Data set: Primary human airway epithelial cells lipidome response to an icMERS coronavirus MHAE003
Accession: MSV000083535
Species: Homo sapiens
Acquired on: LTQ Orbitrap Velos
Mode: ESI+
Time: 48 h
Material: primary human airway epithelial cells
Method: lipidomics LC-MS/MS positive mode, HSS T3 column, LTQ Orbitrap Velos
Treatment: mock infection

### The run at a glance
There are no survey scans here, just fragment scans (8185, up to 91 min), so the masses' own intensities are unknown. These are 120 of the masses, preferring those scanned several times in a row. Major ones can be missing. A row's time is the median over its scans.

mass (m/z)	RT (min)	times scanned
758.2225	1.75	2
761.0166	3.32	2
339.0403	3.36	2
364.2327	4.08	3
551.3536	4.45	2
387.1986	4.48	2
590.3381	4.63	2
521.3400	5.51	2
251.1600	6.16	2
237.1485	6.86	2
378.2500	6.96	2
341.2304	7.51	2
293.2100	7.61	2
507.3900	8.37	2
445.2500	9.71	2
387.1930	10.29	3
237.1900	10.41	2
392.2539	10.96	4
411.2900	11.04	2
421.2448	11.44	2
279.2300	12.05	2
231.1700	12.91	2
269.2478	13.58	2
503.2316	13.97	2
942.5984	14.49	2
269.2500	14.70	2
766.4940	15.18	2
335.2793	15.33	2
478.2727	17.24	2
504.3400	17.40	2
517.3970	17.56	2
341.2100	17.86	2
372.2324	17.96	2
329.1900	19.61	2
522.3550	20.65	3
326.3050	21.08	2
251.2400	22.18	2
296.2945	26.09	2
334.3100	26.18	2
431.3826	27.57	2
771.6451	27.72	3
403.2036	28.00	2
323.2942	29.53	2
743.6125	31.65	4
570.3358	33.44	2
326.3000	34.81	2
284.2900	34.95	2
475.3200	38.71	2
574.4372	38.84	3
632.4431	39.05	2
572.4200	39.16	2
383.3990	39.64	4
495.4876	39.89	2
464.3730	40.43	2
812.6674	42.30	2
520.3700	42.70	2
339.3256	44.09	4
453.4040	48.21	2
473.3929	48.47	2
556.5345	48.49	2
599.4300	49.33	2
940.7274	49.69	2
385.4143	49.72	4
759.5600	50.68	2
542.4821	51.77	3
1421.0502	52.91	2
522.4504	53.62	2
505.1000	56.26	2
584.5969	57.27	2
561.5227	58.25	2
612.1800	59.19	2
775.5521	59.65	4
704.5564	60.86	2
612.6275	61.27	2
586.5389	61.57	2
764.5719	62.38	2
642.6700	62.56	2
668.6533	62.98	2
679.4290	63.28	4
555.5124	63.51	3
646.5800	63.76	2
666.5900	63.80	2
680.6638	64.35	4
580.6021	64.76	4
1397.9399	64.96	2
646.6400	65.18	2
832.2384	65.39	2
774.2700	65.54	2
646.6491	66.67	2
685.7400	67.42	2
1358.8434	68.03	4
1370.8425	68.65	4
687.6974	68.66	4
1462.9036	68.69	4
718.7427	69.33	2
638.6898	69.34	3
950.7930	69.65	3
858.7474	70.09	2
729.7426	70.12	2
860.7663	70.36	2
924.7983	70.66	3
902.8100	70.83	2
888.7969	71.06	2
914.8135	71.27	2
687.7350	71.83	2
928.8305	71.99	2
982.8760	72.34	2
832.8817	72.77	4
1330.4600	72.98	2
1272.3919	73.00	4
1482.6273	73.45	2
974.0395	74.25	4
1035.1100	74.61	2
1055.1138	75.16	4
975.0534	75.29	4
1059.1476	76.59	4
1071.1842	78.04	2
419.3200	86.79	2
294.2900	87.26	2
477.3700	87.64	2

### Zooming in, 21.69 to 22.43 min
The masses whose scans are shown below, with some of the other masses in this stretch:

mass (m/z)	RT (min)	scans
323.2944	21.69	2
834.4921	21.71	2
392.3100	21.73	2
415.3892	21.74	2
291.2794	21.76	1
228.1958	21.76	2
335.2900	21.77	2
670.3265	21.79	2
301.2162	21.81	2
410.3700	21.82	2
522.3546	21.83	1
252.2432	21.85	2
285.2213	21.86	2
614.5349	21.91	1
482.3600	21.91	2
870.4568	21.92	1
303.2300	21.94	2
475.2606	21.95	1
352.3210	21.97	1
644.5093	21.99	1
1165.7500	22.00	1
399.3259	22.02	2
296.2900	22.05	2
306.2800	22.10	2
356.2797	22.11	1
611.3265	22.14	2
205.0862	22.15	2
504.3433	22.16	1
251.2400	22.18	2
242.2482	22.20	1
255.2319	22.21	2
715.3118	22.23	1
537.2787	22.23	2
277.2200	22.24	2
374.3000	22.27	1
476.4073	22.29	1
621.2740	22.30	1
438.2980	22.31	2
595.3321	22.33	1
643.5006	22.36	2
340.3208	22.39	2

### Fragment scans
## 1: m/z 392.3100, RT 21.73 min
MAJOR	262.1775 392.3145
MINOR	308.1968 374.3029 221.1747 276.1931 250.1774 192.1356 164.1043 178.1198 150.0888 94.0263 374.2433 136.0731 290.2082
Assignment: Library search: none. Formula candidates: C19H42N3O5+ 0.69. Top candidate: [M+H]+ of C19H41N3O5. Under C19H42N3O5+: fragments: 374.3029 C19H40N3O4+, 221.1747 C11H25O4+.

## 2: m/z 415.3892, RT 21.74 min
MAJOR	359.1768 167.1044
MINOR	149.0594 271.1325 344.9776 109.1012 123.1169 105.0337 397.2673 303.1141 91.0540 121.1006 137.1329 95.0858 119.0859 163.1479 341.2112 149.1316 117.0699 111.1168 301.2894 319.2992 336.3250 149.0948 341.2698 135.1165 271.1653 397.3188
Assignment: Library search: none. No confident formula. Small ions: 123.1169 C9H15+, 109.1012 C8H13+.

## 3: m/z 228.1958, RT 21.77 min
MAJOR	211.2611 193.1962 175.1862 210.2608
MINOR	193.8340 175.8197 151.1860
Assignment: Best ion formula, uncertain: C13H26NO2+. Much of the strong signal is not assigned to this ion.

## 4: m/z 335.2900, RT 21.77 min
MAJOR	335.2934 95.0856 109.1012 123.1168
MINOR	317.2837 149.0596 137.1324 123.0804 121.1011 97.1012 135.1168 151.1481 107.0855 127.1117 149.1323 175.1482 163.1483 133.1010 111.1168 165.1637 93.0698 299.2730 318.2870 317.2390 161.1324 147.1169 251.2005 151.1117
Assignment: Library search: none. Formula candidates: C17H39N2O4+ 0.21. Small ions: 135.1168 C10H15+, 133.1010 C10H13+, 123.1168 C9H15+, 121.1011 C9H13+, 111.1168 C8H15+, 109.1012 C8H13+, 107.0855 C8H11+, 97.1012 C7H13+, 95.0856 C7H11+, 93.0698 C7H9+.

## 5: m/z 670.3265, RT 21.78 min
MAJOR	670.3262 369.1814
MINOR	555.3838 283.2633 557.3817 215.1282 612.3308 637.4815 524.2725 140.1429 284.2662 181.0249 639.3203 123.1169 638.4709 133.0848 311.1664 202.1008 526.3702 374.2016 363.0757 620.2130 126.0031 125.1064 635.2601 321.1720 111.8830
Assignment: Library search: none. No confident formula. Mass differences fit C6H10O4 to 524.2725. Small ions: 140.1429 C9H18N+, 123.1169 C9H15+.

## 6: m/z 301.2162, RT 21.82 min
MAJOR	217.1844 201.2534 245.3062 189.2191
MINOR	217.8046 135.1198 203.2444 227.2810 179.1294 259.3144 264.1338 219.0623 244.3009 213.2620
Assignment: Ion formula C20H29O2+; adduct and structure open. A better scan would help confirm this. Much of the strong signal is not assigned to this ion.

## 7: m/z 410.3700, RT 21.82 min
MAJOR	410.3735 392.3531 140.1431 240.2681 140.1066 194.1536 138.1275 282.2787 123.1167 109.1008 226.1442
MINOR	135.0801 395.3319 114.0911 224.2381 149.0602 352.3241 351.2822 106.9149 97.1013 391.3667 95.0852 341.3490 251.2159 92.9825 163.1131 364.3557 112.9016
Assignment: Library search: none. No confident formula. Small ions: 140.1431 C9H18N+, 138.1275 C9H16N+, 123.1167 C9H15+, 109.1008 C8H13+, 97.1013 C7H13+, 95.0852 C7H11+.

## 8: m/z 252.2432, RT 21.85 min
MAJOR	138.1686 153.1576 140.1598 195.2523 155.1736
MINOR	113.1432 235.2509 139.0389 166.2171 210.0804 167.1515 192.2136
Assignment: Ion formula C15H30N3+; adduct and structure open. A better scan would help confirm this. Much of the strong signal is not assigned to this ion.

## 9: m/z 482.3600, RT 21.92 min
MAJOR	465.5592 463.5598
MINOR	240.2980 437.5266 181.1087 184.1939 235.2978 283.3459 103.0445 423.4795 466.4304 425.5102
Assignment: Ion formula C24H53NO6P+; adduct and structure open. A better scan would help confirm this.

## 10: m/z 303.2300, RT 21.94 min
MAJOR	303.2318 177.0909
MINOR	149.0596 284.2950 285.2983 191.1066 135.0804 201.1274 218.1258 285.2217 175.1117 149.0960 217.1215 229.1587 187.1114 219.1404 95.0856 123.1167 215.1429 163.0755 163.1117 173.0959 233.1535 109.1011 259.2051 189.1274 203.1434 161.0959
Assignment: Best ion formula, uncertain: C20H31O2+.
Assigned peaks: 95.0856: C7H11+; 109.1011: C8H13+ (C12H18O2 lost); 123.1167: C9H15+ (C11H16O2 lost); 135.0804: C9H11O+ (C11H20O lost); 149.0596: C9H9O2+ (C11H22 lost); 149.0960: C10H13O+ (C10H18O lost); 161.0959: C11H13O+ (C9H18O lost); 163.0755: C10H11O2+ (C10H20 lost); 163.1117: C11H15O+ (C9H16O lost); 173.0959: C12H13O+ (C8H18O lost); 175.1117: C12H15O+ (C8H16O lost); 177.0909: C11H13O2+ (C9H18 lost); 187.1114: C13H15O+ (C7H16O lost); 189.1274: C13H17O+ (C7H14O lost); 191.1066: C12H15O2+ (C8H16 lost); 201.1274: C14H17O+ (C6H14O lost); 203.1434: C14H19O+ (C6H12O lost); 215.1429: C15H19O+ (C5H12O lost); 217.1215: C14H17O2+ (C6H14 lost); 229.1587: C16H21O+ (C4H10O lost); 233.1535: C15H21O2+ (C5H10 lost); 259.2051: C18H27O+ (C2H4O lost); 285.2217: C20H29O+ (H2O lost); 303.2318: precursor

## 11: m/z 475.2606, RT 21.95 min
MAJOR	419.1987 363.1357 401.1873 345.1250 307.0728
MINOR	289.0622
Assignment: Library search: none. Formula candidates: C27H40O5P+ 0.33; C26H39N2O4S+ 0.27. Mass differences fit C4H8 to 419.1987.

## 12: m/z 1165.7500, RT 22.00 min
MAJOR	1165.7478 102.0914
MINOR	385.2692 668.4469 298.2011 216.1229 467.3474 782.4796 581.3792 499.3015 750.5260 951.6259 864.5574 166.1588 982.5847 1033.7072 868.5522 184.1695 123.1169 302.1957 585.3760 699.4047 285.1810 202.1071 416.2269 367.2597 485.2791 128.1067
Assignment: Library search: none. No confident formula. Mass differences fit C5H8O4 to 1033.7072. Small ions: 166.1588 C11H20N+, 123.1169 C9H15+.

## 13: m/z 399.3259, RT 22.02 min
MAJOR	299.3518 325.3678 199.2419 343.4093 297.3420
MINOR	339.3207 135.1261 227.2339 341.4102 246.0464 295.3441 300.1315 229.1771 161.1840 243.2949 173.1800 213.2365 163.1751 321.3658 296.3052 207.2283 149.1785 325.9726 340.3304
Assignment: Ion formula C27H43O2+; adduct and structure open. A better scan would help confirm this. Much of the strong signal is not assigned to this ion.

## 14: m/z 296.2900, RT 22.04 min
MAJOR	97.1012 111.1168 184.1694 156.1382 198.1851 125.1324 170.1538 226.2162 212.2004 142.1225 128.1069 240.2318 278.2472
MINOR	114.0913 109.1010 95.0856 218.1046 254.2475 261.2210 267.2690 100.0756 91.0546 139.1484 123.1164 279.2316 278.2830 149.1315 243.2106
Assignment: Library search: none. No confident formula. Small ions: 95.0856 C7H11+, 91.0546 C7H7+.

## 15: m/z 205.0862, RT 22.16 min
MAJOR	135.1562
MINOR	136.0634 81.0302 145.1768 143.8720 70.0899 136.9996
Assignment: Ion formula C12H13O3+; adduct and structure open. A better scan would help confirm this. Much of the strong signal is not assigned to this ion.

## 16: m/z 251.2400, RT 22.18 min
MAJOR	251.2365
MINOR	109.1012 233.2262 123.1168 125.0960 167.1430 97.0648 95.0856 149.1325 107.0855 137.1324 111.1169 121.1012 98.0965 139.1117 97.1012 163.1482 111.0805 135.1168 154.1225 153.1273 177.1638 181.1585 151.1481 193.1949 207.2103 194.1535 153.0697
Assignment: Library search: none. No confident formula.

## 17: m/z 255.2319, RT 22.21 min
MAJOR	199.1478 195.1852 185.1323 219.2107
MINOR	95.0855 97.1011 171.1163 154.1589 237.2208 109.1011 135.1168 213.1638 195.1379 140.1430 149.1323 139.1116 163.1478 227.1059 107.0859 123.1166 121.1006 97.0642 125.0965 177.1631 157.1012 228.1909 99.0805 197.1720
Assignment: Best ion formula, uncertain: C16H31O2+. A better scan would help confirm this.

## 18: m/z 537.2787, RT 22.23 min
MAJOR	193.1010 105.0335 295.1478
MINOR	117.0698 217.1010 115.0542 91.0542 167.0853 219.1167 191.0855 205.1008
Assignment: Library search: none. Formula candidates: C27H41N2O9+ 0.18. Small ions: 117.0698 C9H9+, 115.0542 C9H7+, 91.0542 C7H7+.

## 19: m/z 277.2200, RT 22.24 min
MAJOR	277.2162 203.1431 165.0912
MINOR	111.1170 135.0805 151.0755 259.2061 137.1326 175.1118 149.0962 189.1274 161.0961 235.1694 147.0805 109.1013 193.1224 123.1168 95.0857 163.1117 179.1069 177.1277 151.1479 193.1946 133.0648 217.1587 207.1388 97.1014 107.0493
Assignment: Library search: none. No confident formula.

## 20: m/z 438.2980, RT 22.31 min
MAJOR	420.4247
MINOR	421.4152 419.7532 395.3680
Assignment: Ion formula C21H45NO6P+; adduct and structure open. A better scan would help confirm this. Much of the strong signal is not assigned to this ion.

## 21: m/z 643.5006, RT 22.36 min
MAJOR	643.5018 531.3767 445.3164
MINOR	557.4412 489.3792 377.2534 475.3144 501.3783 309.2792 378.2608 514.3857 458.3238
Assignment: Likely inorganic or metal-containing ion. A better scan would help confirm this.

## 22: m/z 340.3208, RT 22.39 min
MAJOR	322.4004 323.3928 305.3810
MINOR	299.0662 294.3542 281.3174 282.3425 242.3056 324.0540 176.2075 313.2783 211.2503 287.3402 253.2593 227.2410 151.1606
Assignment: Ion formula C21H42NO2+; adduct and structure open. A better scan would help confirm this. Much of the strong signal is not assigned to this ion.

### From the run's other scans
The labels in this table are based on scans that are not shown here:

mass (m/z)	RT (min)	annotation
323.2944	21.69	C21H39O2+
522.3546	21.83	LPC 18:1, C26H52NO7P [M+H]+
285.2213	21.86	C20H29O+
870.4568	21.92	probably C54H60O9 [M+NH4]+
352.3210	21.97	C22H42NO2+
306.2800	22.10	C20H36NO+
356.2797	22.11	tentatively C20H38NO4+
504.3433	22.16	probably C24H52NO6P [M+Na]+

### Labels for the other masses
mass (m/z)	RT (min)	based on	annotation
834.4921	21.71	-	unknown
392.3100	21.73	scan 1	unknown
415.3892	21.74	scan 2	unknown
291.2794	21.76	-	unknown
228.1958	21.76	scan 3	tentatively C13H26NO2+ (the spectrum may be mixed)
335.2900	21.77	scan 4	unknown
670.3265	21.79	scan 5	unknown
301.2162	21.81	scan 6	probably C20H29O2+ (the spectrum may be mixed)
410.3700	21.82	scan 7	unknown
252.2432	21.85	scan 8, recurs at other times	probably C15H30N3+ (the spectrum may be mixed) (perhaps background, or a peak's tail)
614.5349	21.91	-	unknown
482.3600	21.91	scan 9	probably C24H53NO6P+
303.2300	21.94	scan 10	tentatively C20H31O2+
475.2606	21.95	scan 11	unknown
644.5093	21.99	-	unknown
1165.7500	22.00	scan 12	unknown
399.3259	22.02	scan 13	probably C27H43O2+ (the spectrum may be mixed)
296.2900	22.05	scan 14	unknown
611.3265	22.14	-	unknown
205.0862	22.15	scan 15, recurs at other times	probably C12H13O3+ (the spectrum may be mixed) (perhaps background, or a peak's tail)
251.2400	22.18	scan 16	unknown
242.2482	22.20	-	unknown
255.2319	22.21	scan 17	tentatively C16H31O2+
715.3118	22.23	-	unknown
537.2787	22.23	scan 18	unknown
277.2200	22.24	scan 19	unknown
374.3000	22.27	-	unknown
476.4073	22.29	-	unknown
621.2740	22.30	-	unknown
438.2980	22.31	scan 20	probably C21H45NO6P+ (the spectrum may be mixed)
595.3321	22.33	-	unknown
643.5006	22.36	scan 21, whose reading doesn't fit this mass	unknown
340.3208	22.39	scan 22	probably C21H42NO2+ (the spectrum may be mixed)